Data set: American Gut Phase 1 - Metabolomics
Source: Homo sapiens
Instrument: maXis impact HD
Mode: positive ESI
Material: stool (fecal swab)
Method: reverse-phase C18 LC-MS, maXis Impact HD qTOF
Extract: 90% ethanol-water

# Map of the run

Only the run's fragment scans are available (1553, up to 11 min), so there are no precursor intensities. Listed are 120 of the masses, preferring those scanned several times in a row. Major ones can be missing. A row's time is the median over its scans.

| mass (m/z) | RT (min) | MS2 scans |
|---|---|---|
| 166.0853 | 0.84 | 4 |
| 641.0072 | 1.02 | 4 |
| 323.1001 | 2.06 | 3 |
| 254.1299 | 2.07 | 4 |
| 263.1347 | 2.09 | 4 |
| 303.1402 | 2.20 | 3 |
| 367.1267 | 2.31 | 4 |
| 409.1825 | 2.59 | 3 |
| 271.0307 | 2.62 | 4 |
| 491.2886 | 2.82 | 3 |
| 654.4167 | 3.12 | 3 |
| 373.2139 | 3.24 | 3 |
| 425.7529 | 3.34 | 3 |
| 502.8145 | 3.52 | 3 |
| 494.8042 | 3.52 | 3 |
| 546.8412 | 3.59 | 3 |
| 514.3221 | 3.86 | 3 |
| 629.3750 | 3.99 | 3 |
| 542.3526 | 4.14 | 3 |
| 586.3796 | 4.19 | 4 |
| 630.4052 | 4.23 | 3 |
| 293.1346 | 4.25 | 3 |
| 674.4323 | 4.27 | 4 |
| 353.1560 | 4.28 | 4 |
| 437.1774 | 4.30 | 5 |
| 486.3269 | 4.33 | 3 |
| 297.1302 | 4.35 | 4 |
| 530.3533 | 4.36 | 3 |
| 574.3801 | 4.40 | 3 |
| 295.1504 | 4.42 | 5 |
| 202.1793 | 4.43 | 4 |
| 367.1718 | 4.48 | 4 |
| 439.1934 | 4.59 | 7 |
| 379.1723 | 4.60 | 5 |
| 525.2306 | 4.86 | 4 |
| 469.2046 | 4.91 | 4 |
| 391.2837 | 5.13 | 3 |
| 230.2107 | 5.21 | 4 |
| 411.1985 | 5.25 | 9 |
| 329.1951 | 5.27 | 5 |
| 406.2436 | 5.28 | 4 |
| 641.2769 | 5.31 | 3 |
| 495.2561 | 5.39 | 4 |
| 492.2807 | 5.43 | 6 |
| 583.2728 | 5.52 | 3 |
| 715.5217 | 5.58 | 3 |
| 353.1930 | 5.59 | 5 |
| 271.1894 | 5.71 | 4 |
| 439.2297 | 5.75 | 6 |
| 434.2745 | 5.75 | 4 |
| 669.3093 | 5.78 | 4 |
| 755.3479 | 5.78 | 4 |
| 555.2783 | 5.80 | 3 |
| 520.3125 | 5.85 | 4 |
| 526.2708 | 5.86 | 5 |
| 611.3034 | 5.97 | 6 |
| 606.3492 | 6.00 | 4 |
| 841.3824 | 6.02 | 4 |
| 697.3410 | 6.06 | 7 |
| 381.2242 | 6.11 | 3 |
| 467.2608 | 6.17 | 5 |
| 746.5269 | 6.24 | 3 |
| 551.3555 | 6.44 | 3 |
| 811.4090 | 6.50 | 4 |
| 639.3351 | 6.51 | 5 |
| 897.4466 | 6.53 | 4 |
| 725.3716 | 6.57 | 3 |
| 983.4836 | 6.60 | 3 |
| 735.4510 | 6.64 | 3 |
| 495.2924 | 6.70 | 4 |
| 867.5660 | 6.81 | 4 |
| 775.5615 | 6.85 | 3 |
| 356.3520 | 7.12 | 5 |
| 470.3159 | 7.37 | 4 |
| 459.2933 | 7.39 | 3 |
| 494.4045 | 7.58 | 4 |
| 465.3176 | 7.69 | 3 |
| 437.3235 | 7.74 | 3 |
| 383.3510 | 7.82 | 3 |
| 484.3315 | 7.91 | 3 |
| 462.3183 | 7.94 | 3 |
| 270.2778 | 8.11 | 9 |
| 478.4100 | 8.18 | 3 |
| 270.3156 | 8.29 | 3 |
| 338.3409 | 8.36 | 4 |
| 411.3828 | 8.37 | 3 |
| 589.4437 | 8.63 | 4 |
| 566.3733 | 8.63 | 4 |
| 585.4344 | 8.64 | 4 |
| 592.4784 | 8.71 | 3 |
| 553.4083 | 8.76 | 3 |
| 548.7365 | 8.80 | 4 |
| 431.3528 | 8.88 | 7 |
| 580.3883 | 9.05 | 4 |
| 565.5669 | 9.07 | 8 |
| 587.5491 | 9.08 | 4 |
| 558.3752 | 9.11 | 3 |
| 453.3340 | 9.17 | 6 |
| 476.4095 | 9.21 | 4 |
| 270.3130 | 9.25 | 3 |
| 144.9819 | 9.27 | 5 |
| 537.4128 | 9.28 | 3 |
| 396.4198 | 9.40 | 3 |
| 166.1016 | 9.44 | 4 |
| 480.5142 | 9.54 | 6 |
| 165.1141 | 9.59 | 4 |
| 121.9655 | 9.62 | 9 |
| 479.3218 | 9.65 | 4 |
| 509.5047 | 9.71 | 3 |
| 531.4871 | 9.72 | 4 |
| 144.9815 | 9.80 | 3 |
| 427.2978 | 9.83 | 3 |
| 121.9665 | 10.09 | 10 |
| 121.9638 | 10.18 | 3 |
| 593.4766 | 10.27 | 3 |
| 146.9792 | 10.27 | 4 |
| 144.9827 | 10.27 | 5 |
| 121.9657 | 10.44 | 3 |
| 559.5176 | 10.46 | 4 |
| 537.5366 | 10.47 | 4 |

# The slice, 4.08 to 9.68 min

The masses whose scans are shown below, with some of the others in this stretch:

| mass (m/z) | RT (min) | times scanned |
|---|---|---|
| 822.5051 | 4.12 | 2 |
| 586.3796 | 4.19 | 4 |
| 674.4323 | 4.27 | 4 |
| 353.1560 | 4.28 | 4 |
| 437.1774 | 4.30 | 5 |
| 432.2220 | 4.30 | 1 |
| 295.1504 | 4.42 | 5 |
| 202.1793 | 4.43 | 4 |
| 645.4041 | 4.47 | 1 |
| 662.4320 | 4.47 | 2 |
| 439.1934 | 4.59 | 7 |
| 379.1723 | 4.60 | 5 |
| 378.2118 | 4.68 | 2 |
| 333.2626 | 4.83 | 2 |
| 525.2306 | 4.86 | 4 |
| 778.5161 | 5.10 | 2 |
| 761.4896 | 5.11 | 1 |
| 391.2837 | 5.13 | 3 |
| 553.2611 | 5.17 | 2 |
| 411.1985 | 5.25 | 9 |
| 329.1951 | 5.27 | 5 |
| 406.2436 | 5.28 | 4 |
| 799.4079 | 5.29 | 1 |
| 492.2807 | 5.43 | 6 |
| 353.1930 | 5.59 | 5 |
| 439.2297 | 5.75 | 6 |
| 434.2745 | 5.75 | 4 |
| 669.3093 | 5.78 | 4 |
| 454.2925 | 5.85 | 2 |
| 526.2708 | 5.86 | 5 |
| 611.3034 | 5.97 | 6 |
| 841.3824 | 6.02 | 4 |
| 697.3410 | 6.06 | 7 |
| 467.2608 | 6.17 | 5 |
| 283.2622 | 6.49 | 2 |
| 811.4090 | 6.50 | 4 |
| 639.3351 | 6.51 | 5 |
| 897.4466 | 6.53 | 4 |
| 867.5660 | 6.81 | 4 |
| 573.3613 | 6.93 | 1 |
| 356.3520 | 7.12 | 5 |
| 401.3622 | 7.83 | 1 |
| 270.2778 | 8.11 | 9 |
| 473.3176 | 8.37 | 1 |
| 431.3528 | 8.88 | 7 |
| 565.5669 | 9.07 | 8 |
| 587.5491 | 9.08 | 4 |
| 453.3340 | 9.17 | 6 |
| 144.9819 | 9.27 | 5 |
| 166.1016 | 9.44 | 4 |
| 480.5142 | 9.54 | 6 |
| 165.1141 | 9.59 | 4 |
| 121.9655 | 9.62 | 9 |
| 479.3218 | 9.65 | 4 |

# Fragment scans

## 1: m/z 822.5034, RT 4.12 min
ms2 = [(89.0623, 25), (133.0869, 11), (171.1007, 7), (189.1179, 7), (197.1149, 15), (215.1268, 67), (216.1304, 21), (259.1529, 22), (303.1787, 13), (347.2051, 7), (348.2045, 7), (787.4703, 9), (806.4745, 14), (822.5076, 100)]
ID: Ion formula C37H76NO18+; adduct and structure open. (p = 0.92).
Annotated peaks: 822.5076 C37H76NO18+ (precursor); 806.4745 C36H72NO18+ (CH4 lost); 787.4703 C37H71O17+ (H2O + NH3 lost); 347.2051 C17H31O7+; 303.1787 C15H27O6+; 259.1529 C13H23O5+; 215.1268 C11H19O4+; 171.1007 C9H15O3+

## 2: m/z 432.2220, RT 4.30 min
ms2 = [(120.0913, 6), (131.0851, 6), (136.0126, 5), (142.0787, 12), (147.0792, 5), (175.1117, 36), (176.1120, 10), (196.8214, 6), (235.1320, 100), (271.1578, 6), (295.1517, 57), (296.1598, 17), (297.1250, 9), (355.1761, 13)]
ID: Likely formula C20H30O9 ([M+NH4]+, ion C20H34NO9+). (p = 0.94). Likely class: Carboxylic acids and derivatives.
Chance of each structure for C20H30O9 [M+NH4]+: C=C(CCOC(C)=O)CC1CC(OC(C)=O)C(OC(C)=O)C(CCOC(C)=O)O1: 0.13; CC(=O)OC(C)C(OC(C)=O)C(OC(C)=O)C(CCC1CCCC1=O)OC(C)=O (in silico): 0.03; none of these: 0.84
Annotated peaks: 355.1761 C18H27O7+ (C2H7NO2 lost); 296.1598 C16H24O5+•; 295.1517 C16H23O5+ (C4H11NO4 lost); 235.1320 C14H19O3+ (C6H15NO6 lost); 175.1117 C12H15O+; 147.0792 C10H11O+; 131.0851 C10H11+

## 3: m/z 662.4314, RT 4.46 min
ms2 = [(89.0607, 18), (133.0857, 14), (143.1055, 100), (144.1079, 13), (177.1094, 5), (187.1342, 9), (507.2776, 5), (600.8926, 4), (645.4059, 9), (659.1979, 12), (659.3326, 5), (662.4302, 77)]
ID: Ion formula C30H64NO14+; adduct and structure open. (p = 0.92).
Annotated peaks: 662.4302 C30H64NO14+ (precursor); 645.4059 C30H61O14+ (NH3 lost); 143.1055 C8H15O2+; 133.0857 C6H13O3+

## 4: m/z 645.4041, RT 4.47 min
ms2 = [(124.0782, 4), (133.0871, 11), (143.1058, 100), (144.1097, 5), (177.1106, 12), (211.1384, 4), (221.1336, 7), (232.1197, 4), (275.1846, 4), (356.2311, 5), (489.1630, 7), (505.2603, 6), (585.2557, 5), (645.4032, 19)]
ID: Ion formula C30H61O14+; adduct and structure open. (p = 0.94).
Annotated peaks: 645.4032 C30H61O14+ (precursor); 275.1846 C14H27O5+; 143.1058 C8H15O2+

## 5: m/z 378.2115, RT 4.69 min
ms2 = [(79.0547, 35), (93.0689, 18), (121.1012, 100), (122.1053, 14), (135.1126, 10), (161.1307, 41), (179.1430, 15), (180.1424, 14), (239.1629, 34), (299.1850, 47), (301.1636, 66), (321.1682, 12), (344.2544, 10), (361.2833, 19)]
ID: Likely formula C17H28O8 ([M+NH4]+, ion C17H32NO8+). (p = 0.92).
Chance of each structure for C17H28O8 [M+NH4]+: [5-acetyloxy-3,3-bis(2-acetyloxyethyl)pentyl] acetate, CC(=O)OCCC(CCOC(C)=O)(CCOC(C)=O)CCOC(C)=O: 0.14; 4,6,8-triacetyloxynonan-2-yl acetate, CC(=O)OC(C)CC(CC(CC(C)OC(C)=O)OC(C)=O)OC(C)=O: 0.11; [(2R,3R,4R,5S)-3,4,5-triacetyloxynonan-2-yl] acetate, CCCCC(OC(C)=O)C(OC(C)=O)C(OC(C)=O)C(C)OC(C)=O: 0.06; CC(=O)OCC(CCCCCC(COC(C)=O)OC(C)=O)OC(C)=O (in silico): 0.03; none of these: 0.66
Annotated peaks: 301.1636 C15H25O6+ (C2H7NO2 lost); 299.1850 C16H27O5+ (CH5NO3 lost); 239.1629 C14H23O3+ (C3H9NO5 lost); 179.1430 C12H19O+ (C5H13NO7 lost); 121.1012 C9H13+; 93.0689 C7H9+; 79.0547 C6H7+

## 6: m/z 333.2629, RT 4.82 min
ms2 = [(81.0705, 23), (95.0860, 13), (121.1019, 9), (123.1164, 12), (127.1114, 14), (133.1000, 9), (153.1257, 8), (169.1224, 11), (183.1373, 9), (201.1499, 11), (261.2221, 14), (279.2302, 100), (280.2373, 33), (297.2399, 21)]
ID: Likely formula C18H36O5 ([M+H]+, ion C18H37O5+). (p = 0.94).
Chance of each structure for C18H36O5 [M+H]+: 10,11,12-trihydroxyoctadecanoic acid, CCCCCCC(O)C(O)C(O)CCCCCCCCC(=O)O: 0.09; 9,11,12-trihydroxyoctadecanoic acid, CCCCCCC(O)C(O)CC(O)CCCCCCCC(=O)O: 0.04; 9,10,12-trihydroxyoctadecanoic acid, CCCCCCC(O)CC(O)C(O)CCCCCCCC(=O)O: 0.04; Isophloionolic acid, O=C(O)CCCCCCCC(O)C(O)CCCCCCCCO: 0.03; none of these: 0.80
Annotated peaks: 279.2302 C18H31O2+ (3 H2O lost); 261.2221 C18H29O+; 183.1373 C11H19O2+; 169.1224 C10H17O2+; 133.1000 C10H13+; 127.1114 C8H15O+; 123.1164 C9H15+; 121.1019 C9H13+; 95.0860 C7H11+; 81.0705 C6H9+

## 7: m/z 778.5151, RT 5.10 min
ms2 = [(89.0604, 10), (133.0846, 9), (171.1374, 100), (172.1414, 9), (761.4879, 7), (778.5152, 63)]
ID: Ion formula C36H76NO16+; adduct and structure open. Another ion of the same compound would help confirm this. (p = 0.93).
Annotated peaks: 778.5152 C36H76NO16+ (precursor); 761.4879 C36H73O16+ (NH3 lost); 171.1374 C10H19O2+; 89.0604 C4H9O2+

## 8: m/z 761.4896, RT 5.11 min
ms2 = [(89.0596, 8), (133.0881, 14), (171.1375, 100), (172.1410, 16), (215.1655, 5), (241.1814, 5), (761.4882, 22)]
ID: [M+H]+ of C36H72O16; best candidate, uncertain: CCCCCCCC(=O)OCCOCCOCCOCCOCCOCCOCCOCCOCCOCCOCCOCCOCCOCCO. (p = 0.67).
Chance of each structure for C36H72O16 [M+H]+: CCCCCCCC(=O)OCCOCCOCCOCCOCCOCCOCCOCCOCCOCCOCCOCCOCCOCCO: 0.67; CCCCC(CC)C(=O)OCCOCCOCCOCCOCCOCCOCCOCCOCCOCCOCCOCCOCCOCCO: 0.06; none of these: 0.27
Annotated peaks: 761.4882 C36H73O16+ (precursor); 171.1375 C10H19O2+; 89.0596 C4H9O2+

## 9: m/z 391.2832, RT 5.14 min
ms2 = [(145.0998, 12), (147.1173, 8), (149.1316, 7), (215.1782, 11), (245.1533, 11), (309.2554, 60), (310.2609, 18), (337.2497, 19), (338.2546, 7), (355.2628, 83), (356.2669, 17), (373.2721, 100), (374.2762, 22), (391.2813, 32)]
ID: Formula C24H38O4, ion [M+H]+. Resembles 12-Ketolithocholic acid (CC(CCC(=O)O)C1CCC2C3CCC4CC(O)CCC4(C)C3CC(=O)C12C) but not peak for peak; possibly an isomer.
Annotated peaks: 391.2813 C24H39O4+ (precursor); 373.2721 C24H37O3+ (H2O lost); 355.2628 C24H35O2+ (2 H2O lost); 309.2554 C23H33+; 245.1533 C16H21O2+ (C8H18O2 lost); 215.1782 C16H23+ (C8H16O4 lost); 149.1316 C11H17+

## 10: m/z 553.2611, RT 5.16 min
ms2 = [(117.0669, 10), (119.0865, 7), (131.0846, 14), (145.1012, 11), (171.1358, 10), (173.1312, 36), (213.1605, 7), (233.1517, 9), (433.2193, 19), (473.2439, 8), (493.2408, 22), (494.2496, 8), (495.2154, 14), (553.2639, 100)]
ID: Ion formula C26H42NaO11+; adduct and structure open. (p = 0.91).
Annotated peaks: 553.2639 C26H42NaO11+ (precursor); 493.2408 C24H38NaO9+ (C2H4O2 lost); 173.1312 C13H17+; 145.1012 C11H13+; 131.0846 C10H11+

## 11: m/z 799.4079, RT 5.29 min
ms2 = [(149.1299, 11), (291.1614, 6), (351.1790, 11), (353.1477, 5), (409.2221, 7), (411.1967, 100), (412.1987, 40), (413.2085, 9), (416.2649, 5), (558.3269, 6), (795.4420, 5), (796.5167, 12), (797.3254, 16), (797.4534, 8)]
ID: Likely formula C19H32O8 ([2M+Na]+, ion C38H64NaO16+). (p = 0.90). Likely class: Carboxylic acids and derivatives. Another ion of the same compound would help confirm this.
Annotated peaks: 409.2221 C22H33O7+

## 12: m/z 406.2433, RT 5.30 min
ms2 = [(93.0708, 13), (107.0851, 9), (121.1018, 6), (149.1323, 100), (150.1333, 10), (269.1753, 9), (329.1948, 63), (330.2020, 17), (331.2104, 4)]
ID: Comes out with scan 11, and the two masses fit one molecule, C19H32O8, as [2M+Na]+ there and [M+NH4]+ here. The ion is then C19H36NO8+.
Annotated peaks: 331.2104 C17H31O6+ (C2H5NO2 lost); 329.1948 C17H29O6+ (C2H7NO2 lost); 269.1753 C15H25O4+ (C4H11NO4 lost); 149.1323 C11H17+; 121.1018 C9H13+; 107.0851 C8H11+

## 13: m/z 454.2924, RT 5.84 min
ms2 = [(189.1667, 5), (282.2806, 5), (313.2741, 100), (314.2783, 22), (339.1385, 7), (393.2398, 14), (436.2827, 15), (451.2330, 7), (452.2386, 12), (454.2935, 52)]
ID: [M+H]+ of LPE 16:0, C21H44NO7P (rule-based lipid annotation).
Annotated peaks: 454.2935 C21H45NO7P+ (precursor); 436.2827 C21H43NO6P+ (H2O lost); 393.2398 C19H38O6P+ (C2H7NO lost); 313.2741 C19H37O3+ (C2H8NO4P lost)

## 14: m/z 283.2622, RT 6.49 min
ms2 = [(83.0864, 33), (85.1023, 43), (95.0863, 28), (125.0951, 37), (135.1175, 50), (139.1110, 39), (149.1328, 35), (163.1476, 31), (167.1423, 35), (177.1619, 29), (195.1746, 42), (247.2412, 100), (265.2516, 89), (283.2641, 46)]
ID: Ion formula C18H35O2+; adduct and structure open. (p = 1.00).
Annotated peaks: 283.2641 C18H35O2+ (precursor); 265.2516 C18H33O+ (H2O lost); 247.2412 C18H31+ (2 H2O lost); 195.1746 C13H23O+ (C5H12O lost); 167.1423 C11H19O+ (C7H16O lost); 149.1328 C11H17+; 139.1110 C9H15O+ (C9H20O lost); 135.1175 C10H15+; 125.0951 C8H13O+ (C10H22O lost); 95.0863 C7H11+ (C11H24O2 lost)

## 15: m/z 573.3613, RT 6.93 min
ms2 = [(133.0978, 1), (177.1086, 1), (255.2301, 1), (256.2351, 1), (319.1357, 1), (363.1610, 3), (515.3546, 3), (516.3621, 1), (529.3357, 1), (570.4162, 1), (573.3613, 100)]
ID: Likely formula C28H54O10 ([M+Na]+, ion C28H54NaO10+). (p = 0.92).
Chance of each structure for C28H54O10 [M+Na]+: CCCCCCCCCCCCCC(=O)OCCOCCOCCOCCOCCOCCOCC(=O)O (in silico): 0.22; none of these: 0.78
Annotated peaks: 573.3613 C28H54NaO10+ (precursor); 363.1610 C14H28NaO9+; 319.1357 C12H24NaO8+; 255.2301 C16H31O2+

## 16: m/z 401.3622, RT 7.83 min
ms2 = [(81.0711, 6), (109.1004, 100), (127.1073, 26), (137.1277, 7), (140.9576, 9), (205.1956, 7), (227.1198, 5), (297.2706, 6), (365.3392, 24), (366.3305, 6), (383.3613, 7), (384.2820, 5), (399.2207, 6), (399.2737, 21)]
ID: Ion formula C24H49O4+; adduct and structure open. Another ion of the same compound would help confirm this. (p = 0.91).
Annotated peaks: 365.3392 C24H45O2+ (2 H2O lost); 205.1956 C15H25+; 109.1004 C8H13+

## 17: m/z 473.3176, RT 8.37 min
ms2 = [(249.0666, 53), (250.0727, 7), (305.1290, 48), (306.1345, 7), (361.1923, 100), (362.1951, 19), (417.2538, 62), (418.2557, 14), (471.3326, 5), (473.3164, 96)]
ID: Likely formula C29H45O3P ([M+H]+, ion C29H46O3P+). (p = 0.93).
Chance of each structure for C29H45O3P [M+H]+: CC(C)(C)c1ccc(OP(C)(=O)Oc2ccc(C(C)(C)C)cc2C(C)(C)C)c(C(C)(C)C)c1: 0.25; bis(2,4-ditert-butylphenyl) methyl phosphite, COP(Oc1ccc(C(C)(C)C)cc1C(C)(C)C)Oc1ccc(C(C)(C)C)cc1C(C)(C)C: 0.14; Cc1cc(C(C)(C)C)c(OP(O)Oc2ccc(C(C)(C)C)cc2C(C)(C)C)c(C(C)(C)C)c1: 0.11; none of these: 0.50
Annotated peaks: 473.3164 C29H46O3P+ (precursor); 417.2538 C25H38O3P+ (C4H8 lost); 361.1923 C21H30O3P+ (C8H16 lost); 305.1290 C17H22O3P+ (C12H24 lost); 249.0666 C13H14O3P+

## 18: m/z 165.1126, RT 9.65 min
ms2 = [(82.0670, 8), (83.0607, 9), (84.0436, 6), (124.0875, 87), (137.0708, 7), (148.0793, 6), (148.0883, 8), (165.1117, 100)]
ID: Ion formula C8H13N4+; adduct and structure open. (p = 1.00).
Annotated peaks: 165.1117 C8H13N4+ (precursor); 124.0875 C6H10N3+ (C2H3N lost); 83.0607 C4H7N2+ (C4H6N2 lost)

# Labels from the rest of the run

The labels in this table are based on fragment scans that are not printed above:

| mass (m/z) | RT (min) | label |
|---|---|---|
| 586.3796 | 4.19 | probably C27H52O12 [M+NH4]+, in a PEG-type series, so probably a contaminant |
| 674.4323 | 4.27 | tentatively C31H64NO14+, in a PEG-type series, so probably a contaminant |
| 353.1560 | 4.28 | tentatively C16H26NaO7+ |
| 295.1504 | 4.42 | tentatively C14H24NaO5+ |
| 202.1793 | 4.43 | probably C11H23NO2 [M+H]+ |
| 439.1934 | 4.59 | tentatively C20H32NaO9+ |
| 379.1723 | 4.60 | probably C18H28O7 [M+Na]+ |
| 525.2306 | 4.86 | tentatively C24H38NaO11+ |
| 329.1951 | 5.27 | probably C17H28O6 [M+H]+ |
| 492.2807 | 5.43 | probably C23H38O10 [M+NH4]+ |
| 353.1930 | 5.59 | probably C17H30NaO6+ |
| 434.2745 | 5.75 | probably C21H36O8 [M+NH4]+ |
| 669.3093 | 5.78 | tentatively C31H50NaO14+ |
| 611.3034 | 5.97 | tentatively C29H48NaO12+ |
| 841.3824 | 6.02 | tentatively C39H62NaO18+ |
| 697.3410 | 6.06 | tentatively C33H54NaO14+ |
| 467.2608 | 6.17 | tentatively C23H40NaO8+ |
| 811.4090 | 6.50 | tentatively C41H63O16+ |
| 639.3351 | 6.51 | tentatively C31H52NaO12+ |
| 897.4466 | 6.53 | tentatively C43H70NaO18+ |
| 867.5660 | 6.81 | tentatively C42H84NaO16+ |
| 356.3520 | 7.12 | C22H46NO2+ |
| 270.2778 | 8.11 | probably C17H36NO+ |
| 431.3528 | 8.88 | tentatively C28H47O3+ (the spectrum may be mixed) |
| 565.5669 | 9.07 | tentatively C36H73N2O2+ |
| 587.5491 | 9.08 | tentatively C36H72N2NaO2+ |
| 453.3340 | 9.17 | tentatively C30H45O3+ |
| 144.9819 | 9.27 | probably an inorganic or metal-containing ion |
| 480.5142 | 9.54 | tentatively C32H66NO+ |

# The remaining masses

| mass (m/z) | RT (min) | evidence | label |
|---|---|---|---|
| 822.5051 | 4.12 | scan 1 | C37H76NO18+, in a PEG-type series, so probably a contaminant |
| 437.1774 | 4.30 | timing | probably [M+Na]+ of the molecule that gives 432.2220 (C20H30O9) |
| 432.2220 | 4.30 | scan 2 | probably C20H30O9 [M+NH4]+ |
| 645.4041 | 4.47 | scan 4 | C30H61O14+ |
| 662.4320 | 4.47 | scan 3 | C30H64NO14+ |
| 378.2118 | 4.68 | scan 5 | probably C17H28O8 [M+NH4]+ |
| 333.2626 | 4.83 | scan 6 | probably C18H36O5 [M+H]+ |
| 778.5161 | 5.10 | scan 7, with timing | probably [M+NH4]+ of the molecule that gives 761.4896 (C36H72O16), usually a lab contaminant |
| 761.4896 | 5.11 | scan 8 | tentatively CCCCCCCC(=O)OCCOCCOCCOCCOCCOCCOCCOCCOCCOCCOCCOCCOCCOCCO, C36H72O16 [M+H]+, usually a lab contaminant |
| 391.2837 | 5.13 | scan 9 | tentatively 12-Ketolithocholic acid or an isomer, C24H38O4 [M+H]+ |
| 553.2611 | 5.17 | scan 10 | C26H42NaO11+ |
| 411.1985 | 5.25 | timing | probably [M+Na]+ of the molecule that gives 406.2436 (C19H32O8) |
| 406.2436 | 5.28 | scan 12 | probably C19H32O8 [M+NH4]+ |
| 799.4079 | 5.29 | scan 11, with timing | probably [2M+Na]+ of the molecule that gives 406.2436 (C19H32O8) |
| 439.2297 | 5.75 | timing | probably [M+Na]+ of the molecule that gives 434.2745 (C21H36O8) |
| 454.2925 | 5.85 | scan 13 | LPE 16:0, C21H44NO7P [M+H]+ |
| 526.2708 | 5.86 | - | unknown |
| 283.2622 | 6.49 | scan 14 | C18H35O2+ |
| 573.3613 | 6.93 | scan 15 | probably C28H54O10 [M+Na]+ |
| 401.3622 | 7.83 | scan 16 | probably C24H49O4+ |
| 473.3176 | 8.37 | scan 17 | probably C29H45O3P [M+H]+ |
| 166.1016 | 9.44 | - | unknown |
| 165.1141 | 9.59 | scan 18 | C8H13N4+ |
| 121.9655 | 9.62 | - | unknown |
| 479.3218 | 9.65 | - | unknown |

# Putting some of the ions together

- At 4.30 min, 2 masses probably come from one molecule, C20H30O9: 432.2220 [M+NH4]+ and 437.1774 [M+Na]+.
- At 5.11 min, 2 masses probably come from one molecule, tentatively CCCCCCCC(=O)OCCOCCOCCOCCOCCOCCOCCOCCOCCOCCOCCOCCOCCOCCO (C36H72O16), usually a lab contaminant: 761.4896 [M+H]+ and 778.5161 [M+NH4]+.
- At 5.28 min, 3 masses probably come from one molecule, C19H32O8: 406.2436 [M+NH4]+, 411.1985 [M+Na]+ and 799.4079 [2M+Na]+.
- At 5.75 min, 2 masses probably come from one molecule, C21H36O8: 434.2745 [M+NH4]+ and 439.2297 [M+Na]+.